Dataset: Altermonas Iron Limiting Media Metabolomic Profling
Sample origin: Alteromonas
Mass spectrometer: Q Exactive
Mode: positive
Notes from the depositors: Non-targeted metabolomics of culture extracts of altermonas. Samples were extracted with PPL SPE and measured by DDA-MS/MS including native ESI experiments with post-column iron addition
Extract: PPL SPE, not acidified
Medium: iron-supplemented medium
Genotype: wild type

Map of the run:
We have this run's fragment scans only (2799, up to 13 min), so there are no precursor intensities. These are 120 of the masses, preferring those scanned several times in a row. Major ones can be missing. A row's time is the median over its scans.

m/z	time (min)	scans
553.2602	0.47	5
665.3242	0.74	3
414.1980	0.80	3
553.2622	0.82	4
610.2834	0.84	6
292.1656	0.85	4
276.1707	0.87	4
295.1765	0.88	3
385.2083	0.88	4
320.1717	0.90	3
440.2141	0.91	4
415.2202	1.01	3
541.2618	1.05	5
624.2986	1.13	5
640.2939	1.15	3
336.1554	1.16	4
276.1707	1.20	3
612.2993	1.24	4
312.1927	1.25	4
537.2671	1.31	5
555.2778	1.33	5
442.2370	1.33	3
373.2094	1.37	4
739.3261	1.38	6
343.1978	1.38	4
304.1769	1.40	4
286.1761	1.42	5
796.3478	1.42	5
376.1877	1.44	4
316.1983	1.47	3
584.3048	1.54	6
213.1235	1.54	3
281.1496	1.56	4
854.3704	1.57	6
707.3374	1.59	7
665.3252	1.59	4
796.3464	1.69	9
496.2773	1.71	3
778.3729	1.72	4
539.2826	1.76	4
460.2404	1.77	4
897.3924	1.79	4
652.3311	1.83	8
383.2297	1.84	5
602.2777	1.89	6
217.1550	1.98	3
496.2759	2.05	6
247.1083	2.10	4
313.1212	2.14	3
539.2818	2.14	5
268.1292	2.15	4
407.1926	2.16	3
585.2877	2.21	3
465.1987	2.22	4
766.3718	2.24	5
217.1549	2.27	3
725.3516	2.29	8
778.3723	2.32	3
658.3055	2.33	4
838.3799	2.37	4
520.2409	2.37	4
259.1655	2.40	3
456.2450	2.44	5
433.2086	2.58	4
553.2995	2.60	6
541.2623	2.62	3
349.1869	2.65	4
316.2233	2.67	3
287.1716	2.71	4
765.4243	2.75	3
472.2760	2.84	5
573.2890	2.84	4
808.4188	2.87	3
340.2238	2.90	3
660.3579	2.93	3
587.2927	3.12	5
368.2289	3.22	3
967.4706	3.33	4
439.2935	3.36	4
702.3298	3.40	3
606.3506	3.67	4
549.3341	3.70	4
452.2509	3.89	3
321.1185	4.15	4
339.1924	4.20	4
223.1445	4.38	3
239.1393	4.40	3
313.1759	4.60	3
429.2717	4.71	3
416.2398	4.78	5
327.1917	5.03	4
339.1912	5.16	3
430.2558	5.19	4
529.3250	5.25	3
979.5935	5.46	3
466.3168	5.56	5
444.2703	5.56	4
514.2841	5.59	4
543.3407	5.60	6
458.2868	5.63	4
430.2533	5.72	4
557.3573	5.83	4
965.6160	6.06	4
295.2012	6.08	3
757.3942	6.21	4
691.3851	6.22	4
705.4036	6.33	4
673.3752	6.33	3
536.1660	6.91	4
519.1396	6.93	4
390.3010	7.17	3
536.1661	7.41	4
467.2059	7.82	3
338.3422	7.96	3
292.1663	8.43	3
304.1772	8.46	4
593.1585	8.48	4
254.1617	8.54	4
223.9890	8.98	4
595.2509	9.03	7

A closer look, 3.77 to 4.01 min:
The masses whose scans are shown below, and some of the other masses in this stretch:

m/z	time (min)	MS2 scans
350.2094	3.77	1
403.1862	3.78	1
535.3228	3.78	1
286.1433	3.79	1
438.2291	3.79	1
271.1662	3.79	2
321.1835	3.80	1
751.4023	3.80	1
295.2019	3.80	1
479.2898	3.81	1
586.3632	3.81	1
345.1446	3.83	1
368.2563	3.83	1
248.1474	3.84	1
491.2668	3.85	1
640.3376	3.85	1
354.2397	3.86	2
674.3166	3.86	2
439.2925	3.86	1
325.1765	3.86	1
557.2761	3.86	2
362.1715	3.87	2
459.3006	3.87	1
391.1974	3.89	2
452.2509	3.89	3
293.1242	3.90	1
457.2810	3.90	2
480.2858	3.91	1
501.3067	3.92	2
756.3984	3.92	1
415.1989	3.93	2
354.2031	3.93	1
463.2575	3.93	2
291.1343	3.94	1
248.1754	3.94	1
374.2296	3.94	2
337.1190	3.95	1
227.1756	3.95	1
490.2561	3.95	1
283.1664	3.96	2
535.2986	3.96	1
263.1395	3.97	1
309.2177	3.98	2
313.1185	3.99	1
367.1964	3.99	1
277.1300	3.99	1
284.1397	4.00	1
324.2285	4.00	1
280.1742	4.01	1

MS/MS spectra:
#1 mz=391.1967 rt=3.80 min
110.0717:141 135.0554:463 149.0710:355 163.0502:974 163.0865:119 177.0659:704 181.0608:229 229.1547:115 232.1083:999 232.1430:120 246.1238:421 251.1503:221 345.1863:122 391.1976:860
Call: Best ion formula, uncertain: C19H27N4O5+. A better scan would help confirm this.
Assigned peaks:
110.0717 = C5H8N3+
135.0554 = C7H7N2O+
149.0710 = C8H9N2O+
163.0502 = C8H7N2O2+
163.0865 = C9H11N2O+
177.0659 = C9H9N2O2+
181.0608 = C8H9N2O3+
229.1547 = C11H21N2O3+
232.1083 = C12H14N3O2+
246.1238 = C13H16N3O2+
251.1503 = C12H19N4O2+
391.1976 = precursor

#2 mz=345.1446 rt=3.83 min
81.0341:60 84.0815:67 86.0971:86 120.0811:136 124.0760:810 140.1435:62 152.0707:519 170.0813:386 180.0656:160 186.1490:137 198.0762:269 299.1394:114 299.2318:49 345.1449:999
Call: Best ion formula, uncertain: C18H21N2O5+. Likely class: Carboxylic acids and derivatives.
Assigned peaks:
81.0341 = C5H5O+
84.0815 = C5H10N+
86.0971 = C5H12N+
120.0811 = C8H10N+
124.0760 = C7H10NO+
152.0707 = C8H10NO2+
170.0813 = C8H12NO3+
180.0656 = C9H10NO3+
198.0762 = C9H12NO4+
299.1394 = C17H19N2O3+
345.1449 = precursor

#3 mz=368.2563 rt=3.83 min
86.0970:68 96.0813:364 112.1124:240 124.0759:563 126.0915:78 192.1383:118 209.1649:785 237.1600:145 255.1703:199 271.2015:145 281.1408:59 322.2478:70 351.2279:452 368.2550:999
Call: Best ion formula, uncertain: C19H34N3O4+.
Assigned peaks:
86.0970 = C5H12N+
96.0813 = C6H10N+
112.1124 = C7H14N+
124.0759 = C7H10NO+
126.0915 = C7H12NO+
192.1383 = C12H18NO+
209.1649 = C12H21N2O+
237.1600 = C13H21N2O2+
255.1703 = C13H23N2O3+
271.2015 = C14H27N2O3+
322.2478 = C18H32N3O2+
351.2279 = C19H31N2O4+
368.2550 = precursor

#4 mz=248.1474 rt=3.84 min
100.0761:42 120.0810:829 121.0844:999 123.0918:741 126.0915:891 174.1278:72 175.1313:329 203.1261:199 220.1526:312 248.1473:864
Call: Losses from the precursor: CO to 220.1526, CH3NO to 203.1261. Small ions: 174.1278 C12H16N+, 123.0918 C7H11N2+, 120.0810 C8H10N+.

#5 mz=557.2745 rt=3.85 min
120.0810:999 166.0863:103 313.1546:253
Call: Ion C32H37N4O5+, likely [M+H]+ of C32H36N4O5; structure open.
Assigned peaks:
120.0810 = C8H10N+
166.0863 = C9H12NO2+
313.1546 = C18H21N2O3+
Possible structures for C32H36N4O5 [M+H]+ (probability):
O=C(O)C(Cc1ccccc1)NC(=O)C(Cc1ccccc1)NC(=O)C(Cc1ccccc1)NC(=O)C1CCCN1 (in silico), p=0.15
not listed, p=0.85

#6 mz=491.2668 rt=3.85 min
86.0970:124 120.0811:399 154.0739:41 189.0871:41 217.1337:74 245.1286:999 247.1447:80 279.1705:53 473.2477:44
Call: Small ions: 120.0811 C8H10N+, 86.0970 C5H12N+.

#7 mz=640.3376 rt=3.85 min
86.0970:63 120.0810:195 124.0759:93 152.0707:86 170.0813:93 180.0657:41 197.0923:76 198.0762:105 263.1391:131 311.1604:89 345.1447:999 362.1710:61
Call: Small ions: 124.0759 C7H10NO+, 120.0810 C8H10N+, 86.0970 C5H12N+.

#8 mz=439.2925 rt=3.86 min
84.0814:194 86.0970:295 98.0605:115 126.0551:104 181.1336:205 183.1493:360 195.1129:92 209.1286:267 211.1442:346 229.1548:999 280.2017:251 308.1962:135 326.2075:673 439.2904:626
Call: Ion C22H39N4O5+, likely [M+H]+ of C22H38N4O5; structure open. Likely class: Polypeptides.
Assigned peaks:
84.0814 = C5H10N+
86.0970 = C5H12N+
98.0605 = C5H8NO+
126.0551 = C6H8NO2+
181.1336 = C10H17N2O+
183.1493 = C10H19N2O+
195.1129 = C10H15N2O2+
209.1286 = C11H17N2O2+
211.1442 = C11H19N2O2+
229.1548 = C11H21N2O3+
280.2017 = C15H26N3O2+
308.1962 = C16H26N3O3+
326.2075 = C16H28N3O4+
439.2904 = precursor
Possible structures for C22H38N4O5 [M+H]+ (probability):
CC(C)CC(N)C(=O)N1CCCC1C(=O)N1CCCC1C(=O)NC(CC(C)C)C(=O)O, p=0.12
CCC(C)C(NC(=O)C1CCCN1C(=O)C1CCCN1C(=O)C(N)CC(C)C)C(=O)O (in silico), p=0.07
CCC(C)C(N)C(=O)N1CCCC1C(=O)N1CCCC1C(=O)NC(C(=O)O)C(C)CC (in silico), p=0.04
not listed, p=0.77

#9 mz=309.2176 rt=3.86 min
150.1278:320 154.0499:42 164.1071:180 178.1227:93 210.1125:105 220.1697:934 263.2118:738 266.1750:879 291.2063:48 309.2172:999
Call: Ion C17H29N2O3+, likely [M+H]+ of C17H28N2O3; structure open. Likely class: Carboxylic acids and derivatives.
Assigned peaks:
150.1278 = C10H16N+
154.0499 = C7H8NO3+
164.1071 = C10H14NO+
178.1227 = C11H16NO+
210.1125 = C11H16NO3+
220.1697 = C14H22NO+
263.2118 = C16H27N2O+
266.1750 = C15H24NO3+
291.2063 = C17H27N2O2+
309.2172 = precursor

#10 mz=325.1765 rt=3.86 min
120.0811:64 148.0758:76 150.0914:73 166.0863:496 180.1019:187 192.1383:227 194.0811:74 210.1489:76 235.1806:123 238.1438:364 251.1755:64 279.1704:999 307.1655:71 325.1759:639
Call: Ion C16H25N2O5+, likely [M+H]+ of C16H24N2O5; structure open. Likely class: Carboxylic acids and derivatives.
Assigned peaks:
120.0811 = C8H10N+
148.0758 = C9H10NO+
150.0914 = C9H12NO+
166.0863 = C9H12NO2+
180.1019 = C10H14NO2+
192.1383 = C12H18NO+
194.0811 = C10H12NO3+
210.1489 = C12H20NO2+
235.1806 = C14H23N2O+
238.1438 = C13H20NO3+
251.1755 = C14H23N2O2+
279.1704 = C15H23N2O3+
307.1655 = C16H23N2O4+
325.1759 = precursor

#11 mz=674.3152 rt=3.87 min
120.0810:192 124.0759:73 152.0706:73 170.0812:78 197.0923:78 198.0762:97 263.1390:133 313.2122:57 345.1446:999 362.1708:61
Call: Small ions: 124.0759 C7H10NO+, 120.0810 C8H10N+.

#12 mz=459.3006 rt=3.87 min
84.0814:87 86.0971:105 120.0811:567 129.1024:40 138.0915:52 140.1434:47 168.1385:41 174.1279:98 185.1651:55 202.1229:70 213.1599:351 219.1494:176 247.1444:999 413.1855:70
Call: Small ions: 174.1279 C12H16N+, 120.0811 C8H10N+, 86.0971 C5H12N+, 84.0814 C5H10N+. Formula candidates: C30H39N2O2+ 0.33; C22H43N4O4S+ 0.14.

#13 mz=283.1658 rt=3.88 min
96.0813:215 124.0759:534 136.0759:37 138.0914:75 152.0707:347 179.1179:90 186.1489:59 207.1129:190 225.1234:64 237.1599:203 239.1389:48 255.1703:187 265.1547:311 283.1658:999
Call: Best ion formula, uncertain: C14H23N2O4+.
Assigned peaks:
96.0813 = C6H10N+
124.0759 = C7H10NO+
136.0759 = C8H10NO+
138.0914 = C8H12NO+
152.0707 = C8H10NO2+
179.1179 = C10H15N2O+
186.1489 = C10H20NO2+
207.1129 = C11H15N2O2+
225.1234 = C11H17N2O3+
237.1599 = C13H21N2O2+
239.1389 = C12H19N2O3+
255.1703 = C13H23N2O3+
265.1547 = C14H21N2O3+
283.1658 = precursor

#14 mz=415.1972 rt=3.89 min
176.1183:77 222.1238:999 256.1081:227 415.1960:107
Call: Ion C21H27N4O5+, likely [M+H]+ of C21H26N4O5; structure open. Likely class: Carboxylic acids and derivatives.
Assigned peaks:
176.1183 = C10H14N3+
222.1238 = C11H16N3O2+
256.1081 = C14H14N3O2+
415.1960 = precursor

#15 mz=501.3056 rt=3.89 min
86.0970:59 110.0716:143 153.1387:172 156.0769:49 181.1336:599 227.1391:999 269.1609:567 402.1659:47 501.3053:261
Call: Small ions: 153.1387 C9H17N2+, 86.0970 C5H12N+.

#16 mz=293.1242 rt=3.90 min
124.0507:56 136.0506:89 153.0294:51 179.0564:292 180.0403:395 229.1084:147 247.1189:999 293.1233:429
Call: Ion C13H17N4O4+, likely [M+H]+ of C13H16N4O4; structure open.
Assigned peaks:
124.0507 = C5H6N3O+
136.0506 = C6H6N3O+
153.0294 = C6H5N2O3+
179.0564 = C7H7N4O2+
180.0403 = C7H6N3O3+
229.1084 = C12H13N4O+
247.1189 = C12H15N4O2+
293.1233 = precursor

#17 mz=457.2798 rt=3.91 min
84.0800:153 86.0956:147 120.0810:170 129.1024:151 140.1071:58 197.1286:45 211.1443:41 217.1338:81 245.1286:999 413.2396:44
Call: Small ions: 129.1024 C6H13N2O+, 120.0810 C8H10N+, 86.0956 C5H12N+, 84.0800 C5H10N+.

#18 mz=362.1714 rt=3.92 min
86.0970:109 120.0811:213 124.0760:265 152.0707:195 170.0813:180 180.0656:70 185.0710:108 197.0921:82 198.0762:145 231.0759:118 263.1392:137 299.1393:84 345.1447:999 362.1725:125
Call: Composition C18H24N3O5+; not identified further. Likely class: Carboxylic acids and derivatives.
Assigned peaks:
86.0970 = C5H12N+
120.0811 = C8H10N+
124.0760 = C7H10NO+
152.0707 = C8H10NO2+
170.0813 = C8H12NO3+
180.0656 = C9H10NO3+
185.0710 = C11H9N2O+
197.0921 = C9H13N2O3+
198.0762 = C9H12NO4+
231.0759 = C12H11N2O3+
263.1392 = C14H19N2O3+
299.1393 = C17H19N2O3+
345.1447 = C18H21N2O5+
362.1725 = precursor

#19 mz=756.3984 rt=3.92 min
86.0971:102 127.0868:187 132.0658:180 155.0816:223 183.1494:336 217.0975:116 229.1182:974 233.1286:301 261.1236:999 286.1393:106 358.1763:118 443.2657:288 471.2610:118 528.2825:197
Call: Small ions: 132.0658 C5H10NO3+, 127.0868 C6H11N2O+, 86.0971 C5H12N+.

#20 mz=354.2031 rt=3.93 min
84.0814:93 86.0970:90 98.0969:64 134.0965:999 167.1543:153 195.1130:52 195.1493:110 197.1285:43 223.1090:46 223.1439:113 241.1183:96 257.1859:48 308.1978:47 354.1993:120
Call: Level 4: C17H27N3O5 | [M+H]+.
Assigned peaks:
84.0814 = C5H10N+
86.0970 = C5H12N+
98.0969 = C6H12N+
134.0965 = C9H12N+
167.1543 = C10H19N2+
195.1130 = C10H15N2O2+
195.1493 = C11H19N2O+
197.1285 = C10H17N2O2+
223.1090 = C11H15N2O3+
223.1439 = C12H19N2O2+
241.1183 = C11H17N2O4+
257.1859 = C13H25N2O3+
308.1978 = C16H26N3O3+
354.1993 = precursor

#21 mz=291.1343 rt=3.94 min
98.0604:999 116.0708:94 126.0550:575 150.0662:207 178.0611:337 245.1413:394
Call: Ion C15H19N2O4+, likely [M+H]+ of C15H18N2O4; structure open. Likely class: Carboxylic acids and derivatives.
Assigned peaks:
98.0604 = C5H8NO+
116.0708 = C5H10NO2+
126.0550 = C6H8NO2+
Possible structures for C15H18N2O4 [M+H]+ (probability):
O=CN1CCCC1C(=O)NC(Cc1ccccc1)C(=O)O (in silico), p=0.11
O=C(CN1CCCC1=O)NC(Cc1ccccc1)C(=O)O, p=0.07
not listed, p=0.82

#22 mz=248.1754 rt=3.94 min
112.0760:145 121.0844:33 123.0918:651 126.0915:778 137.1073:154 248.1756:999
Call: Composition C14H22N3O+; not identified further.
Assigned peaks:
112.0760 = C6H10NO+
123.0918 = C7H11N2+
126.0915 = C7H12NO+
137.1073 = C8H13N2+
248.1756 = precursor

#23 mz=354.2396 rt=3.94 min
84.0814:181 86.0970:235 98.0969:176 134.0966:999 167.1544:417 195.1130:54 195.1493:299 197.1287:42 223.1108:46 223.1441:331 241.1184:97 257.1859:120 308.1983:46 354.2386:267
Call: Best ion formula, uncertain: C18H32N3O4+. A better scan would help confirm this.
Assigned peaks:
84.0814 = C5H10N+
86.0970 = C5H12N+
98.0969 = C6H12N+
134.0966 = C9H12N+
167.1544 = C10H19N2+
195.1130 = C10H15N2O2+
195.1493 = C11H19N2O+
197.1287 = C10H17N2O2+
223.1441 = C12H19N2O2+
241.1184 = C11H17N2O4+
257.1859 = C13H25N2O3+
354.2386 = precursor

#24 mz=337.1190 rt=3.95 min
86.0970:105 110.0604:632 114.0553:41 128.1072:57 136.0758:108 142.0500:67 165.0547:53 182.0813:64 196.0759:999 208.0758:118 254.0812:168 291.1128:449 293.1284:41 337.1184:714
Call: Ion C19H17N2O4+, likely [M+H]+ of C19H16N2O4; structure open.
Assigned peaks:
110.0604 = C6H8NO+
114.0553 = C5H8NO2+
136.0758 = C8H10NO+
142.0500 = C6H8NO3+
165.0547 = C9H9O3+
182.0813 = C9H12NO3+
196.0759 = C13H10NO+
208.0758 = C14H10NO+
254.0812 = C15H12NO3+
291.1128 = C18H15N2O2+
293.1284 = C18H17N2O2+
337.1184 = precursor

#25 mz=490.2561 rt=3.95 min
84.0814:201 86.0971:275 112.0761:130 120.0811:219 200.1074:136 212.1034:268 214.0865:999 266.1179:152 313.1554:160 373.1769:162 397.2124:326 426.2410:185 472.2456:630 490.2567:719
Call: Losses from the precursor: H2O to 472.2456, CH2O2 + H2O to 426.2410. Formula candidates: C25H36N3O7+ 0.67. Top candidate: [M+H]+ of C25H35N3O7. Under C25H36N3O7+: assigned ions: 472.2456 C25H34N3O6+, 426.2410 C24H32N3O4+, 397.2124 C23H29N2O4+, 373.1769 C20H25N2O5+, 313.1554 C18H21N2O3+, 266.1179 C17H16NO2+, 214.0865 C13H12NO2+, 212.1034 C9H14N3O3+, 200.1074 C13H14NO+, 120.0811 C8H10N+, 112.0761 C6H10NO+, 86.0971 C5H12N+, 84.0814 C5H10N+.

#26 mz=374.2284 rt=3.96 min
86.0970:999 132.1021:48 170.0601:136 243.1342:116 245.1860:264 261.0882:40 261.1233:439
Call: Tentatively CC(C)CC(NC(=O)C(CC(C)C)NC(=O)CCC(N)C(=O)O)C(=O)O or a related isomer (C17H31N3O6, [M+H]+). Likely class: Carboxylic acids and derivatives.
Assigned peaks:
86.0970 = C5H12N+
132.1021 = C6H14NO2+
170.0601 = C11H8NO+
243.1342 = C11H19N2O4+
245.1860 = C12H25N2O3+
261.1233 = C14H17N2O3+
Possible structures for C17H31N3O6 [M+H]+ (probability):
CC(C)CC(NC(=O)C(CC(C)C)NC(=O)CCC(N)C(=O)O)C(=O)O, p=0.41
CCCCC(NC(=O)C(CC(C)C)NC(=O)CCC(N)C(=O)O)C(=O)O, p=0.04
not listed, p=0.55

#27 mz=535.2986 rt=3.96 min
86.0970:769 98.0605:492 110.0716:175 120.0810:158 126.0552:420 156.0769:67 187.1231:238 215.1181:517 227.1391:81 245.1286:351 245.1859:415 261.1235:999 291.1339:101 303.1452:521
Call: Small ions: 126.0552 C6H8NO2+, 120.0810 C8H10N+, 98.0605 C5H8NO+, 86.0970 C5H12N+. Formula candidates: C23H43N4O10+ 0.09.

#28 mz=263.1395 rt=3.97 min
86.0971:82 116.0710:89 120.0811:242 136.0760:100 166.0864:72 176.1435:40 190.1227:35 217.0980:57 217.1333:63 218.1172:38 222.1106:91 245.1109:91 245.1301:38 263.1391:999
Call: Composition C14H19N2O3+; not identified further. Likely class: Carboxylic acids and derivatives.
Assigned peaks:
86.0971 = C5H12N+
116.0710 = C5H10NO2+
120.0811 = C8H10N+
136.0760 = C8H10NO+
166.0864 = C9H12NO2+
176.1435 = C12H18N+
190.1227 = C12H16NO+
217.0980 = C12H13N2O2+
217.1333 = C13H17N2O+
218.1172 = C13H16NO2+
245.1301 = C14H17N2O2+
263.1391 = precursor

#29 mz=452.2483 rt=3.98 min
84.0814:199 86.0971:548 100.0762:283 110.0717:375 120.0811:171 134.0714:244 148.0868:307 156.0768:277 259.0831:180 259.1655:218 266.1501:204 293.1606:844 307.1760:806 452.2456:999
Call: Small ions: 148.0868 C8H10N3+, 120.0811 C8H10N+, 100.0762 C5H10NO+, 86.0971 C5H12N+, 84.0814 C5H10N+.

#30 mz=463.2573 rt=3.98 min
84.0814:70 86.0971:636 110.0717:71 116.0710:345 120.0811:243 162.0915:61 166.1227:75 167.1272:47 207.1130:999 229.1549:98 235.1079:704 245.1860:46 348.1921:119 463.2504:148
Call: Ion C23H35N4O6+, likely [M+H]+ of C23H34N4O6; structure open. Likely class: Polypeptides.
Assigned peaks:
84.0814 = C5H10N+
86.0971 = C5H12N+
110.0717 = C5H8N3+
116.0710 = C5H10NO2+
120.0811 = C8H10N+
162.0915 = C10H12NO+
166.1227 = C10H16NO+
207.1130 = C11H15N2O2+
229.1549 = C11H21N2O3+
235.1079 = C12H15N2O3+
245.1860 = C12H25N2O3+
348.1921 = C18H26N3O4+
463.2504 = precursor
Possible structures for C23H34N4O6 [M+H]+ (probability):
CCC(C)C(NC(=O)C(Cc1ccccc1)NC(=O)C(N)CO)C(=O)N1CCCC1C(=O)O (in silico), p=0.07
CC(C)CC(NC(=O)C(Cc1ccccc1)NC(=O)C(N)CO)C(=O)N1CCCC1C(=O)O (in silico), p=0.07
not listed, p=0.86

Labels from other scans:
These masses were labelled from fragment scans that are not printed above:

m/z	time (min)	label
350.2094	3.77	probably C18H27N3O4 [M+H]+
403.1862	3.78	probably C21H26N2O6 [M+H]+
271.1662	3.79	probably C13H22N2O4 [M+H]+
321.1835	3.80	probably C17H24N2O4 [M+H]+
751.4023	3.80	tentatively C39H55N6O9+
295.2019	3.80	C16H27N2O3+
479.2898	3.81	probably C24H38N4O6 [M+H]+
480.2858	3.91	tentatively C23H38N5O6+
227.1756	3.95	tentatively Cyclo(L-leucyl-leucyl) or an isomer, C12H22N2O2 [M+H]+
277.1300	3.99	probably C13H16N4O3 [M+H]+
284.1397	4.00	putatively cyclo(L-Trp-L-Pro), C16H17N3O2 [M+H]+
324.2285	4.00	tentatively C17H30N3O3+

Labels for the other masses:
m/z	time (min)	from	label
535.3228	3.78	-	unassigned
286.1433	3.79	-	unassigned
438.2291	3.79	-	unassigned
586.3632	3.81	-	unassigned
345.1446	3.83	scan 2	tentatively C18H21N2O5+
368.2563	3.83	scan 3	tentatively C19H34N3O4+
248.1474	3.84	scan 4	unassigned
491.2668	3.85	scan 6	unassigned
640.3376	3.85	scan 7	unassigned
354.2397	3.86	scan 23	tentatively C18H32N3O4+
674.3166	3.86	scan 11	unassigned
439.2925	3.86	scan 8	probably C22H38N4O5 [M+H]+
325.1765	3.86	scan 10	probably C16H24N2O5 [M+H]+
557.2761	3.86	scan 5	probably C32H36N4O5 [M+H]+
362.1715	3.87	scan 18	C18H24N3O5+
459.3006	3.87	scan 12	unassigned
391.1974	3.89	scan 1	tentatively C19H27N4O5+
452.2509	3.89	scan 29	unassigned
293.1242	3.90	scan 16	probably C13H16N4O4 [M+H]+
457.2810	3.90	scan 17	unassigned
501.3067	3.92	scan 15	unassigned
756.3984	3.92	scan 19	unassigned
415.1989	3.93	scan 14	probably C21H26N4O5 [M+H]+
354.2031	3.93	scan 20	probably C17H27N3O5 [M+H]+
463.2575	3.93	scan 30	probably C23H34N4O6 [M+H]+
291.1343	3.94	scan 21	probably C15H18N2O4 [M+H]+
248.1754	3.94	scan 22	C14H22N3O+
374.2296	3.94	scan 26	tentatively CC(C)CC(NC(=O)C(CC(C)C)NC(=O)CCC(N)C(=O)O)C(=O)O or an isomer, C17H31N3O6 [M+H]+
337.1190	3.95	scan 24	probably C19H16N2O4 [M+H]+
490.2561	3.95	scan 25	unassigned
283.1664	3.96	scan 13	tentatively C14H23N2O4+
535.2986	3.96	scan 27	unassigned
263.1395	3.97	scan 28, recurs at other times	C14H19N2O3+ (perhaps background, or a peak's tail)
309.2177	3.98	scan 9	probably C17H28N2O3 [M+H]+
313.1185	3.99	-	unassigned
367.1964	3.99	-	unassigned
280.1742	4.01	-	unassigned